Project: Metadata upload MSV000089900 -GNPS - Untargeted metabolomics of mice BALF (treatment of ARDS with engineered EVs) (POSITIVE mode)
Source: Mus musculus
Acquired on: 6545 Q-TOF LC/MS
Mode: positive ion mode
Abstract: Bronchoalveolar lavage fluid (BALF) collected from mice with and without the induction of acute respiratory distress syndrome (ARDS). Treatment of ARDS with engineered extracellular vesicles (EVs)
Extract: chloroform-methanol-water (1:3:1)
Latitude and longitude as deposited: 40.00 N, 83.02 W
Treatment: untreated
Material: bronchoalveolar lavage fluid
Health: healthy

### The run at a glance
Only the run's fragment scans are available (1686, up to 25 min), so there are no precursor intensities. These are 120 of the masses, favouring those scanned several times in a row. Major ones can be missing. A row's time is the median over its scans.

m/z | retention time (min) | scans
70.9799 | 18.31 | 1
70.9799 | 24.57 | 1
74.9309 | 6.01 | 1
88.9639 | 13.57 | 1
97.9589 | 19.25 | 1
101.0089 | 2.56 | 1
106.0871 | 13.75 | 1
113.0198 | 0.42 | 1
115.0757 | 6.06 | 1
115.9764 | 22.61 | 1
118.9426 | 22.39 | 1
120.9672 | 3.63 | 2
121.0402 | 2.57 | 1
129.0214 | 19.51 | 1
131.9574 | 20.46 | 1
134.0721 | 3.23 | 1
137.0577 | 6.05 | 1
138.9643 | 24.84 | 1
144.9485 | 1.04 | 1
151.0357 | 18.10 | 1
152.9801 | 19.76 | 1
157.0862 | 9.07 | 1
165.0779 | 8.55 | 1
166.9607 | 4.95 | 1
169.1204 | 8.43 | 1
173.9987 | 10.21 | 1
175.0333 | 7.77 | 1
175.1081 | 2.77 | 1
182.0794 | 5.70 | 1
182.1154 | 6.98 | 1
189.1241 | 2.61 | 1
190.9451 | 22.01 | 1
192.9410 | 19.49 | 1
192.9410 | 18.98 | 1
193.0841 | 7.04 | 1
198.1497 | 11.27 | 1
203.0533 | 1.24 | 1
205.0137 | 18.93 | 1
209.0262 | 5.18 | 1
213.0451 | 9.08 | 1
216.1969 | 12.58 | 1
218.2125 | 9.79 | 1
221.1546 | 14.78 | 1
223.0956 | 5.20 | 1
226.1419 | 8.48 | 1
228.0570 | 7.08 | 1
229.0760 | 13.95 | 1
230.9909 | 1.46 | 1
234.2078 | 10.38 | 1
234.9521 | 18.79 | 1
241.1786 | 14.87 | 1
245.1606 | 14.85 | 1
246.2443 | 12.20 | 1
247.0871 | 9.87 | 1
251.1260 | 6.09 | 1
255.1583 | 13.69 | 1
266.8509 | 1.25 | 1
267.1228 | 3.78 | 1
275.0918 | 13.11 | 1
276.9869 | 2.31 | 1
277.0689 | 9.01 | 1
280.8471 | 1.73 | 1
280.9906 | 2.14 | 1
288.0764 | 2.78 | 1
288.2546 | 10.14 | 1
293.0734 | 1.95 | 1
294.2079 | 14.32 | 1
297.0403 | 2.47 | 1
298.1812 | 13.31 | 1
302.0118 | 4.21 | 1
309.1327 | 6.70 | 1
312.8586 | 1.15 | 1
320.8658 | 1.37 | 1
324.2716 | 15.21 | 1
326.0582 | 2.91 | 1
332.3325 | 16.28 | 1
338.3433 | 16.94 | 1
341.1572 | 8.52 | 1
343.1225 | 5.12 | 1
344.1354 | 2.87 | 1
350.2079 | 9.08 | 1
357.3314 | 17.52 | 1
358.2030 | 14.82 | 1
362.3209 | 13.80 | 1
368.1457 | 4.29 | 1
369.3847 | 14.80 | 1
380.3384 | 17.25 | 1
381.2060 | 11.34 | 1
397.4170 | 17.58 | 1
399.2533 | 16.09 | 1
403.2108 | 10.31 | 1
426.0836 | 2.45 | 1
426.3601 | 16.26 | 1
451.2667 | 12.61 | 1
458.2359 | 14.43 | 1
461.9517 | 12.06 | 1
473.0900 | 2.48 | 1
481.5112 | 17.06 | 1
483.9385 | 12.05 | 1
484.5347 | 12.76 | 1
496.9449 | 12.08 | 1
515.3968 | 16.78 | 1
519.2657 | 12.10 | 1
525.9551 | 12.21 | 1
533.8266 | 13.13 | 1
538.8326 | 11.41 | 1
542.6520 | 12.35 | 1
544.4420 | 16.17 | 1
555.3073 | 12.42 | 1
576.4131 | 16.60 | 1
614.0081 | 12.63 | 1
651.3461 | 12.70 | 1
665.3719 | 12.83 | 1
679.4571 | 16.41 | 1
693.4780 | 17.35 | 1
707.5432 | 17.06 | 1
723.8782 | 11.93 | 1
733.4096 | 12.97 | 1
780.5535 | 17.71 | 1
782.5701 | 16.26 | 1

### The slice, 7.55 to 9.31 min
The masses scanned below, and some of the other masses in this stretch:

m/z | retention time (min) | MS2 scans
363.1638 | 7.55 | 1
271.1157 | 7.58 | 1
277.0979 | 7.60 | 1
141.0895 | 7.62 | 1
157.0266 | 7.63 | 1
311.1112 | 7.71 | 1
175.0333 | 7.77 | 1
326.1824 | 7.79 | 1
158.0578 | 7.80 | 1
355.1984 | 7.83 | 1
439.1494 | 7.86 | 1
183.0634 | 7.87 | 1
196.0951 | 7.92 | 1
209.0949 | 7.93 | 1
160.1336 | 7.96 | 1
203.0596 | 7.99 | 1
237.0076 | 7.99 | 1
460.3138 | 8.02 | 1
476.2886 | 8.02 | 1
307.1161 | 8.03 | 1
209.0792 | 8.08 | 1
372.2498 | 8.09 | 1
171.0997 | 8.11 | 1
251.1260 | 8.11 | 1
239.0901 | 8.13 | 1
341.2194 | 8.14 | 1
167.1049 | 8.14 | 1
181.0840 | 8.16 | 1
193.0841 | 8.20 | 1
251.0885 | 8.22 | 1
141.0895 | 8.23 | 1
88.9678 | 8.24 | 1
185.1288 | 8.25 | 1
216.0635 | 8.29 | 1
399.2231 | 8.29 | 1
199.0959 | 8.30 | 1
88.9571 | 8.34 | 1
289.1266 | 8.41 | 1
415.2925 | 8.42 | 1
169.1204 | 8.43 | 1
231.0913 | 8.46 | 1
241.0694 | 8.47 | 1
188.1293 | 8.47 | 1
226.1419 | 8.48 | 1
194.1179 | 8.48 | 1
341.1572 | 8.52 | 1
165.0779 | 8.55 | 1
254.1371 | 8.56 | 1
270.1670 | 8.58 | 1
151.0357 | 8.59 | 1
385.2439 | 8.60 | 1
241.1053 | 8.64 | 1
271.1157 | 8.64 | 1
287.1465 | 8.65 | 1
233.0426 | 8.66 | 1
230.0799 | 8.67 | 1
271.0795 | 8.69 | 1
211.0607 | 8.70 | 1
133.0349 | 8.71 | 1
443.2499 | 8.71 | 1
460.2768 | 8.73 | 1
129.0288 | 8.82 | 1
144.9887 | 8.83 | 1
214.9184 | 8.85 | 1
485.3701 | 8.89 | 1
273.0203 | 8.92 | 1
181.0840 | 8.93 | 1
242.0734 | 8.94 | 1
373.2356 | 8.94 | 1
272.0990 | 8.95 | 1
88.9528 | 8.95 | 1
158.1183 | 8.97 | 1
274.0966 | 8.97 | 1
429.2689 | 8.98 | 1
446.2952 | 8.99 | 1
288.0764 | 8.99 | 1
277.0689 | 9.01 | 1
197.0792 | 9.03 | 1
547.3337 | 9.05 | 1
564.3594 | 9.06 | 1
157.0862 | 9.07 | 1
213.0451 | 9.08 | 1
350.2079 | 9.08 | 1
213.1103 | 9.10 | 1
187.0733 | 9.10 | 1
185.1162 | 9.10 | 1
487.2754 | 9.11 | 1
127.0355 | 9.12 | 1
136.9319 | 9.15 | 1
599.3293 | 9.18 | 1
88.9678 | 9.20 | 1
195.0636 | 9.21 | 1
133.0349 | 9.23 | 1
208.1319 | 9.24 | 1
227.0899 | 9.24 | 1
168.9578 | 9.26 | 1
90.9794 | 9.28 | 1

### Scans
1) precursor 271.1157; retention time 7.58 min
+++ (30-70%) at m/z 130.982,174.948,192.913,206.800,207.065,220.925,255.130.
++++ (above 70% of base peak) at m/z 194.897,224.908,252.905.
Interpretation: Unknown.

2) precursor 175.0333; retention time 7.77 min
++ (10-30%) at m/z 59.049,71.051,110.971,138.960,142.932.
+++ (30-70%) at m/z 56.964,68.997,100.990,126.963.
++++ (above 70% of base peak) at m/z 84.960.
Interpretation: No annotation.

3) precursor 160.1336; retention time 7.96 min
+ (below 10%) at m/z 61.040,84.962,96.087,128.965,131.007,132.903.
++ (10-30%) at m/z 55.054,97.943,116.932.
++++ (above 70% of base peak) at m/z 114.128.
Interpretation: Composition C8H18NO2+; not identified further. Confidence 1.00.
Fragment ions: m/z 55.054 C4H7+; m/z 114.128 C7H16N+ loss of CH2O2

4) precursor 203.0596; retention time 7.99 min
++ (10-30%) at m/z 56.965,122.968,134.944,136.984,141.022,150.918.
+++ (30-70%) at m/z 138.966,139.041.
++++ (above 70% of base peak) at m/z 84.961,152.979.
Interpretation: No confident match or formula.

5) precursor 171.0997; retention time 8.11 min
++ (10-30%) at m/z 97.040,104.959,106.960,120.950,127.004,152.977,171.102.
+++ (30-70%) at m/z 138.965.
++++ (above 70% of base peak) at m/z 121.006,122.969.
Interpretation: Unassigned.

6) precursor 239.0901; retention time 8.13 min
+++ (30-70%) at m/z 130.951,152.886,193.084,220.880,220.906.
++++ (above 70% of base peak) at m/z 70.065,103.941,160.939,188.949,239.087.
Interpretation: Losses from the precursor: CH2O2 to 193.084.

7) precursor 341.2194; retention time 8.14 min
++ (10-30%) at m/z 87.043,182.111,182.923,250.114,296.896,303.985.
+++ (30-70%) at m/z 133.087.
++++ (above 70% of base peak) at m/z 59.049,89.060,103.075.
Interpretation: Ion C15H33O8+, likely [M+H]+ of C15H32O8; structure open. A better scan would help confirm this. Confidence 0.76.
Structure candidates for C15H32O8 [M+H]+, most likely first: COCCOCCOCCOCCOCCOCCOCCO (0.45); other (0.55)
Fragment ions: m/z 59.049 C3H7O+; m/z 89.060 C4H9O2+; m/z 103.075 C5H11O2+; m/z 133.087 C6H13O3+

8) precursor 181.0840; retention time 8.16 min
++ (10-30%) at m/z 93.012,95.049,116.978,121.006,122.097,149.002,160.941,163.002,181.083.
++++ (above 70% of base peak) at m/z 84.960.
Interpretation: Not annotated.

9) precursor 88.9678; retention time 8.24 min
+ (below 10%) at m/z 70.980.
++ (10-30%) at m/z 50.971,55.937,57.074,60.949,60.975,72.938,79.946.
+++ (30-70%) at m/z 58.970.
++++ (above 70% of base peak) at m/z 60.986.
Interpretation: Likely inorganic or metal-containing ion. Confidence 0.80.

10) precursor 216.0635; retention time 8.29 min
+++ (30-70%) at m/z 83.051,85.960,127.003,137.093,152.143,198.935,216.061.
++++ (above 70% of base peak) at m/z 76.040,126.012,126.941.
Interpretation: Unassigned.

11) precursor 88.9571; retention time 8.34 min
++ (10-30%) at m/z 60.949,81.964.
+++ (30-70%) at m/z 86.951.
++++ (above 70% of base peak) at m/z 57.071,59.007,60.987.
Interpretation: Likely inorganic or metal-containing ion. Confidence 0.80.

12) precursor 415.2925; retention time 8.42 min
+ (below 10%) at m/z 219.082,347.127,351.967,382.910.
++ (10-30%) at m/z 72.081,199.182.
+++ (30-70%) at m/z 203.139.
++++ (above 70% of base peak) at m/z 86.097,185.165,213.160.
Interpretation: Ion C20H39N4O5+, likely [M+H]+ of C20H38N4O5; structure open. Confidence 0.94. Class: Polypeptides.
Fragment ions: m/z 72.081 C4H10N+; m/z 86.097 C5H12N+; m/z 185.165 C10H21N2O+; m/z 199.182 C11H23N2O+; m/z 203.139 C9H19N2O3+; m/z 213.160 C11H21N2O2+; m/z 219.082 C16H11O+

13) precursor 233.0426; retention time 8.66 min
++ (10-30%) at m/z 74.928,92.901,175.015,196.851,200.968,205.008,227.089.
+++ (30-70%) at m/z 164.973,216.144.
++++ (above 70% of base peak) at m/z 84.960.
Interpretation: Ion formula probably C10H10NaO5+. Another ion of the same compound would help confirm this. Some main peaks are unassigned, so the spectrum may be mixed.

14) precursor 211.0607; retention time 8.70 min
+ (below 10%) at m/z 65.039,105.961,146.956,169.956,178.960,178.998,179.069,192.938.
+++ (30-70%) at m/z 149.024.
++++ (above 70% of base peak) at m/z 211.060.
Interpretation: Ion C10H11O5+, likely [M+H]+ of C10H10O5; structure open.

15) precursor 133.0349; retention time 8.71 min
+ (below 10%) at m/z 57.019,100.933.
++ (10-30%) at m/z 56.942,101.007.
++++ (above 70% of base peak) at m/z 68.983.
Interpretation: Probably not a sample metabolite as such: magnesium adduct ion, MgC3H9O4+. Confidence 0.74.

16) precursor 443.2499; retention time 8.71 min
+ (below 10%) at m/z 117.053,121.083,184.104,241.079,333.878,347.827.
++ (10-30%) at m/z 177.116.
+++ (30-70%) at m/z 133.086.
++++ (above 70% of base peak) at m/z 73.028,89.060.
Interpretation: Composition C19H39O11+; not identified further. Another ion of the same compound would help confirm this. Confidence 0.91.
Fragment ions: m/z 73.028 C3H5O2+; m/z 89.060 C4H9O2+; m/z 133.086 C6H13O3+

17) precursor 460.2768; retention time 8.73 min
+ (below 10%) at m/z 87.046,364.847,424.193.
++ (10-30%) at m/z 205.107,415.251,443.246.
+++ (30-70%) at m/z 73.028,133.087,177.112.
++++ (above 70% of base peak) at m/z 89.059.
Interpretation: Ion formula probably C19H42NO11+. Another ion of the same compound would help confirm this. Confidence 0.65.
Fragment ions: m/z 73.028 C3H5O2+; m/z 89.059 C4H9O2+; m/z 133.087 C6H13O3+; m/z 177.112 C8H17O4+; m/z 205.107 C9H17O5+

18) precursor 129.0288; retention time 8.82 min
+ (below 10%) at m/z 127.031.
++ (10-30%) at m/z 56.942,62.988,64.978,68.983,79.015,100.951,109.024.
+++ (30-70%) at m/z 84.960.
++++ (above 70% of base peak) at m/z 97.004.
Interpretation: Likely inorganic or metal-containing ion. A better scan would help confirm this. Confidence 0.78.

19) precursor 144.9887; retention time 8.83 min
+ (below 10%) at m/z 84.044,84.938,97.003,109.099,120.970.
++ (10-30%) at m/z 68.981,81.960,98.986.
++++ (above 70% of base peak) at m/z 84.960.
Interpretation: Likely inorganic or metal-containing ion. Confidence 0.80.

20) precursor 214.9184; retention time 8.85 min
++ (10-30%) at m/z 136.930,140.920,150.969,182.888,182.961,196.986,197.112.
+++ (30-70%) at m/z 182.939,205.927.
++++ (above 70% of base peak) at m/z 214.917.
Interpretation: Likely inorganic or metal-containing ion. Confidence 0.65.

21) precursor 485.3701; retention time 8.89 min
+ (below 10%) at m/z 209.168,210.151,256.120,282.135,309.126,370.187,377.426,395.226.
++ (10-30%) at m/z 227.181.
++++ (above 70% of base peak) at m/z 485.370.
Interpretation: Not annotated.

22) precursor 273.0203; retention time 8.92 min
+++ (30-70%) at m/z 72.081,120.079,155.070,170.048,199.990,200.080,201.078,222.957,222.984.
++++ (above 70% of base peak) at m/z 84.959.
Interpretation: Not annotated.

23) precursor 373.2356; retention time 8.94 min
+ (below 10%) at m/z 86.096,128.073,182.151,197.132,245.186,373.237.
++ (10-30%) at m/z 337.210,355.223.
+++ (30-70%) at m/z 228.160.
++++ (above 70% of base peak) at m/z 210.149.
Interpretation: Tentatively O=C(O)CCCCC(=O)NCCCCCCNC(=O)CCCCC(=O)O (C18H32N2O6, [M+H]+). Confidence 0.65.
Structure candidates for C18H32N2O6 [M+H]+, most likely first: O=C(O)CCCCC(=O)NCCCCCCNC(=O)CCCCC(=O)O (0.65); CC1(C)OC(=O)N(CCCCCCN2C(=O)OC(C)(C)C2(C)O)C1(C)O (0.04); other (0.31)
Fragment ions: m/z 197.132 C15H17+; m/z 210.149 C12H20NO2+; m/z 228.160 C12H22NO3+; m/z 245.186 C12H25N2O3+; m/z 355.223 C18H31N2O5+ loss of H2O; m/z 373.237 C18H33N2O6+ (precursor)

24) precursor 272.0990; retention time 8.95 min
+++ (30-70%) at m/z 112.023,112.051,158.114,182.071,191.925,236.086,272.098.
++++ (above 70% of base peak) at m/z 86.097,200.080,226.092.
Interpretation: Losses from the precursor: CH2O2 to 226.092.

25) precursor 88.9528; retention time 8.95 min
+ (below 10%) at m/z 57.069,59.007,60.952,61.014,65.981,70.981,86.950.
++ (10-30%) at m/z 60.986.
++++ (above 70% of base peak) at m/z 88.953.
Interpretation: Likely inorganic or metal-containing ion. Confidence 0.80.

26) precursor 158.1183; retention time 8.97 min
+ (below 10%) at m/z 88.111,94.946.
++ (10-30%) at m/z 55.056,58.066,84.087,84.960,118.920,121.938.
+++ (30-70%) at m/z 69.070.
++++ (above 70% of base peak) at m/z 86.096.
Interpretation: Composition C8H16NO2+; not identified further. Confidence 0.99.
Fragment ions: m/z 58.066 C3H8N+; m/z 69.070 C5H9+ loss of C3H7NO2; m/z 86.096 C5H12N+ loss of C3H4O2

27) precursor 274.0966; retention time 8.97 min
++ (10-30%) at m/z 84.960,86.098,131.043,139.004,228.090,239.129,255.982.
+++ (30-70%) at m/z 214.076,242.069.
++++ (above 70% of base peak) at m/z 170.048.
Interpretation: Losses from the precursor: CH4O to 242.069, CH2O2 to 228.090, C2H4O2 to 214.076. Tentative formulas, best first: C8H20NO7S+, score 0.26.

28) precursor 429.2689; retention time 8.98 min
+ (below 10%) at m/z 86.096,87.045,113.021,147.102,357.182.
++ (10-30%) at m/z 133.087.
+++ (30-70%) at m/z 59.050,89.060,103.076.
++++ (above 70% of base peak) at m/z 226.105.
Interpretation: Tentatively nonaethylene glycol monomethyl ether, COCCOCCOCCOCCOCCOCCOCCOCCOCCO (C19H40O10, [M+H]+). Confidence 0.66. Class: Organooxygen compounds.
Structure candidates for C19H40O10 [M+H]+, most likely first: nonaethylene glycol monomethyl ether, COCCOCCOCCOCCOCCOCCOCCOCCOCCO (0.66); other (0.34)
Fragment ions: m/z 59.050 C3H7O+; m/z 89.060 C4H9O2+; m/z 103.076 C5H11O2+; m/z 133.087 C6H13O3+; m/z 147.102 C7H15O3+

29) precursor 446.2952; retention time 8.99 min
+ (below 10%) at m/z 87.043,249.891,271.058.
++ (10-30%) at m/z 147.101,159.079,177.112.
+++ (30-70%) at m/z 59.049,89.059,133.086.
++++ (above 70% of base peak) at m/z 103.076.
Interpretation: Elutes with scan 28, and the two masses fit one molecule, C19H40O10, as [M+H]+ there and [M+NH4]+ here. Without that clue: Unknown.

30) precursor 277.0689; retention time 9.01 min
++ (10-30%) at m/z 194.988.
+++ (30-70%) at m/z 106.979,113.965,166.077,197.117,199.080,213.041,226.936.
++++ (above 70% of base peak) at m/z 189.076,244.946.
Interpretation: Ion formula probably C12H14NaO6+. Another ion of the same compound would help confirm this. Some main peaks are unassigned, so the spectrum may be mixed.

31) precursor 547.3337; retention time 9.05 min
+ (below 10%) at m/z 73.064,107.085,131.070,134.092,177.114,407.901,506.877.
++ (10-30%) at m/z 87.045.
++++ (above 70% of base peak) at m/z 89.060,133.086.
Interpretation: [M+H]+ of C24H50O13, probably dodecaethylene glycol, OCCOCCOCCOCCOCCOCCOCCOCCOCCOCCOCCOCCO. Confidence 0.78. Class: Organooxygen compounds. A better scan would help confirm this.
Structure candidates for C24H50O13 [M+H]+, most likely first: dodecaethylene glycol, OCCOCCOCCOCCOCCOCCOCCOCCOCCOCCOCCOCCO (0.78); OCCOCCOCCOCCOCCOCCCCOCCOCCOCCOCCOCCOO (0.03); other (0.19)
Fragment ions: m/z 73.064 C4H9O+; m/z 87.045 C4H7O2+; m/z 89.060 C4H9O2+ (piece *CCOCCO); m/z 107.085 C8H11+; m/z 131.070 C6H11O3+; m/z 133.086 C6H13O3+ (piece *CCOCCOCCO)

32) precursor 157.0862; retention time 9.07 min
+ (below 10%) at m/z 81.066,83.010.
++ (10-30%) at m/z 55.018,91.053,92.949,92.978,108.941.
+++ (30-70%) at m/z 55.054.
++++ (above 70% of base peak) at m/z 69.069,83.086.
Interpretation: Ion formula probably C8H13O3+. The call may need more than this one scan. Confidence 0.79.
Fragment ions: m/z 55.018 C3H3O+; m/z 55.054 C4H7+; m/z 83.086 C6H11+ loss of C2H2O3; m/z 91.053 C7H7+

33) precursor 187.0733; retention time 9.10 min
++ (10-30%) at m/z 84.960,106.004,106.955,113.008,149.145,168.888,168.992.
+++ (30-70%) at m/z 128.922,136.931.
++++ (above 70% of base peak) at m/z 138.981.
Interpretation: Ion formula probably C10H12NaO2+. Another ion of the same compound would help confirm this. Some main peaks are unassigned, so the spectrum may be mixed.

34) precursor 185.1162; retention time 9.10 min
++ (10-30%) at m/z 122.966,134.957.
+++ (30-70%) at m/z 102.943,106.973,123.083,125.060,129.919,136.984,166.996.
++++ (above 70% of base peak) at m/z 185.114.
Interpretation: Unassigned.

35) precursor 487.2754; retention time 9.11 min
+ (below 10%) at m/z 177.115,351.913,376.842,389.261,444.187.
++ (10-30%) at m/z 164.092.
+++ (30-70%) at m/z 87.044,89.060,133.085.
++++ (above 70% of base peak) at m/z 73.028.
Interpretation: Not annotated.

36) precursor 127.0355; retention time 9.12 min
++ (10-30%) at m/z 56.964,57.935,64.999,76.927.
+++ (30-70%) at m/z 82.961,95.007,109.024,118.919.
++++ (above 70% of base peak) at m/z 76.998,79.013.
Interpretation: Probably not a sample metabolite as such: magnesium adduct ion, MgC3H7N2O2+. Confidence 0.71.

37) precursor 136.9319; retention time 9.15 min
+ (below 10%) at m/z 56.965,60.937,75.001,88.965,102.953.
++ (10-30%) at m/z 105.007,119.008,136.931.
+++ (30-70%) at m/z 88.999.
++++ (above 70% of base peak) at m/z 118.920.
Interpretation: Likely inorganic or metal-containing ion. Confidence 0.80.

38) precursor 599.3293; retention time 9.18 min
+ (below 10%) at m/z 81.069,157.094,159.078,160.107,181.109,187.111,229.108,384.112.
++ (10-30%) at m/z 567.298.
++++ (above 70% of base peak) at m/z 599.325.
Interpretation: Unknown.

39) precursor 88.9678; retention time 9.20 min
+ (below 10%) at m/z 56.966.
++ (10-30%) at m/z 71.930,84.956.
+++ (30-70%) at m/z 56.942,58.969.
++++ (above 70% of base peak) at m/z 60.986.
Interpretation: Likely inorganic or metal-containing ion. Confidence 0.80.

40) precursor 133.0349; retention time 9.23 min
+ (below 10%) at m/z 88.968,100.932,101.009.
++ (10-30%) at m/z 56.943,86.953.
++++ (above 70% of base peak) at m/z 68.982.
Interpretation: Probably not a sample metabolite as such: magnesium adduct ion, MgC3H9O4+. Confidence 0.74.

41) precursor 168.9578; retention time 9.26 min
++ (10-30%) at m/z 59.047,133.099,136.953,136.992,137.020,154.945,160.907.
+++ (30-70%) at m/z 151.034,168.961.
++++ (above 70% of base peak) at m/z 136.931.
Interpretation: Likely inorganic or metal-containing ion. A better scan would help confirm this. Confidence 0.78.

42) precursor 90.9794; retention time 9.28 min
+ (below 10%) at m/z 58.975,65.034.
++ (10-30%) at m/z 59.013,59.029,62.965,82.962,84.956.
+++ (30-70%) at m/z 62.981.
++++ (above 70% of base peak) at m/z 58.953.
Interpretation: Likely inorganic or metal-containing ion. Confidence 0.80.

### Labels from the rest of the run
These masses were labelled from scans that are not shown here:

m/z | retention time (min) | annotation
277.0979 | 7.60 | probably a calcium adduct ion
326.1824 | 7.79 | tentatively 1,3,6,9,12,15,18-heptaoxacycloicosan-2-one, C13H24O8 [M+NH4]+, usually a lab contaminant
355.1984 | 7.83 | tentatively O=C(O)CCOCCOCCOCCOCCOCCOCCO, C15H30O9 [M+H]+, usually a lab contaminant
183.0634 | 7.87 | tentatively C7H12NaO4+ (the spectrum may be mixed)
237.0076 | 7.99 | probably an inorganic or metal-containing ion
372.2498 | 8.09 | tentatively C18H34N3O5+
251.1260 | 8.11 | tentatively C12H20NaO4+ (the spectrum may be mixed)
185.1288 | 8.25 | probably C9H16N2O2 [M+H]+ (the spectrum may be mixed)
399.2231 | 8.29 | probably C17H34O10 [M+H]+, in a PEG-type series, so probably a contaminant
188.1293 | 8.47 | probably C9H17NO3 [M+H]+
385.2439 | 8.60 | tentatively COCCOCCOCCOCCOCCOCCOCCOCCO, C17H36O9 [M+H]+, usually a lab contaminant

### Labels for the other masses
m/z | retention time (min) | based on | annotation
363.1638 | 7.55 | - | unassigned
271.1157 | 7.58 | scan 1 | unassigned
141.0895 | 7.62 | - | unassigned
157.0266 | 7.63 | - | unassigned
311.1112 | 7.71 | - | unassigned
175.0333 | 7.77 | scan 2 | unassigned
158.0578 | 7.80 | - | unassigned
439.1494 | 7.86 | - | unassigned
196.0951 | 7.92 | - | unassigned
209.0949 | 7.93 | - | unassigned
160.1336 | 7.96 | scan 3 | C8H18NO2+
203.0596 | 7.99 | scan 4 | unassigned
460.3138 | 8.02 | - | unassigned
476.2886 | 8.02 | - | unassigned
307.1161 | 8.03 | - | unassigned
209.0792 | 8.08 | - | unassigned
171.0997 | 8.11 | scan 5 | unassigned
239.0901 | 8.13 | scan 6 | unassigned
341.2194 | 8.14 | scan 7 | probably C15H32O8 [M+H]+
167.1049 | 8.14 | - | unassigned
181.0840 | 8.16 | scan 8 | unassigned
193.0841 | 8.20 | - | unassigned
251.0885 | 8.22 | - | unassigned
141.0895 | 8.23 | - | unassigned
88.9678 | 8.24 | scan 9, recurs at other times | probably an inorganic or metal-containing ion (perhaps background, or a peak's tail)
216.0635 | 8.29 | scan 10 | unassigned
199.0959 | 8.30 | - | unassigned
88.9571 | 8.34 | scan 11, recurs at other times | probably an inorganic or metal-containing ion (perhaps background, or a peak's tail)
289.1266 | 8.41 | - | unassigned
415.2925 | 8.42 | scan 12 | probably C20H38N4O5 [M+H]+
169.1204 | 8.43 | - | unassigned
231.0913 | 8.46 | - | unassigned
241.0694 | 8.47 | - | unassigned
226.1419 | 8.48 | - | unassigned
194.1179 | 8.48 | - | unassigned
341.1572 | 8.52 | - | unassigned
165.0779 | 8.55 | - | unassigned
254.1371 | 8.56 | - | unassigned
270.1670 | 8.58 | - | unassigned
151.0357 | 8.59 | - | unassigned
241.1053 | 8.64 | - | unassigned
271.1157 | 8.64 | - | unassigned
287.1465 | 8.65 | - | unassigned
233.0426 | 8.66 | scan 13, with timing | probably [M+Na]+ of the molecule that gives 211.0607 (C10H10O5)
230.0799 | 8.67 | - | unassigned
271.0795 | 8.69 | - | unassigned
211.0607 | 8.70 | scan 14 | probably C10H10O5 [M+H]+
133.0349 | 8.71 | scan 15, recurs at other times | probably a magnesium adduct ion (perhaps background, or a peak's tail)
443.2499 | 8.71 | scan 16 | probably C19H39O11+, in a PEG-type series, so probably a contaminant
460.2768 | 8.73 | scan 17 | tentatively C19H42NO11+
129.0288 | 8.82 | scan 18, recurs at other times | probably an inorganic or metal-containing ion (perhaps background, or a peak's tail)
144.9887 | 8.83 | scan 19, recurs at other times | probably an inorganic or metal-containing ion (perhaps background, or a peak's tail)
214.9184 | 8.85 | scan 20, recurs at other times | probably an inorganic or metal-containing ion (perhaps background, or a peak's tail)
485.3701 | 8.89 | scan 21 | unassigned
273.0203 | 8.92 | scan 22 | unassigned
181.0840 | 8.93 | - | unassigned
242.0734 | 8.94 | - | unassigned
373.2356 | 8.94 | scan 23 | tentatively O=C(O)CCCCC(=O)NCCCCCCNC(=O)CCCCC(=O)O, C18H32N2O6 [M+H]+, usually a lab contaminant
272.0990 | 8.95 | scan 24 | unassigned
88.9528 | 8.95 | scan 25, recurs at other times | probably an inorganic or metal-containing ion (perhaps background, or a peak's tail)
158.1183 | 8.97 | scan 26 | C8H16NO2+
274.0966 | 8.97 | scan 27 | unassigned
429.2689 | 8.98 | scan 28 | tentatively nonaethylene glycol monomethyl ether, C19H40O10 [M+H]+, usually a lab contaminant
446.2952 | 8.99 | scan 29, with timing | probably [M+NH4]+ of the molecule that gives 429.2689 (tentatively nonaethylene glycol monomethyl ether), usually a lab contaminant
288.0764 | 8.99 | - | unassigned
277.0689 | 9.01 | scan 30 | tentatively C12H14NaO6+ (the spectrum may be mixed)
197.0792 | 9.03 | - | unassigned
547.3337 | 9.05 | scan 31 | likely dodecaethylene glycol, C24H50O13 [M+H]+, usually a lab contaminant
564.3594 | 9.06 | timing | probably [M+NH4]+ of the molecule that gives 547.3337 (likely dodecaethylene glycol), usually a lab contaminant
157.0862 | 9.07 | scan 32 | tentatively C8H13O3+
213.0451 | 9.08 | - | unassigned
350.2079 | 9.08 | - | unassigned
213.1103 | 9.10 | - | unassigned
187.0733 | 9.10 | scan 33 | tentatively C10H12NaO2+ (the spectrum may be mixed)
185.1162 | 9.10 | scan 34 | unassigned
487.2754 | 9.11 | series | probably a PEG-type polymer or detergent, in a series 44.026 Da apart in neutral mass
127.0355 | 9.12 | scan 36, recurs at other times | probably a magnesium adduct ion (perhaps background, or a peak's tail)
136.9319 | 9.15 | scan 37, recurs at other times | probably an inorganic or metal-containing ion (perhaps background, or a peak's tail)
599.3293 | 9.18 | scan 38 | unassigned
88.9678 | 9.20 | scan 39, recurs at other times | probably an inorganic or metal-containing ion (perhaps background, or a peak's tail)
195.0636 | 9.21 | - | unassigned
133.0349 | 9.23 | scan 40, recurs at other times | probably a magnesium adduct ion (perhaps background, or a peak's tail)
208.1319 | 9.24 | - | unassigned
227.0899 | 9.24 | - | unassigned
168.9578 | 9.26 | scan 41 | probably an inorganic or metal-containing ion
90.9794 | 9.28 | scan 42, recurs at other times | probably an inorganic or metal-containing ion (perhaps background, or a peak's tail)

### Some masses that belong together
- At 8.70 min, 2 masses probably come from one molecule, C10H10O5: 211.0607 [M+H]+ and 233.0426 [M+Na]+.
- At 8.98 min, 2 masses probably come from one molecule, tentatively nonaethylene glycol monomethyl ether (C19H40O10), usually a lab contaminant: 429.2689 [M+H]+ and 446.2952 [M+NH4]+.
- At 9.05 min, 2 masses probably come from one molecule, likely dodecaethylene glycol (C24H50O13), usually a lab contaminant: 547.3337 [M+H]+ and 564.3594 [M+NH4]+.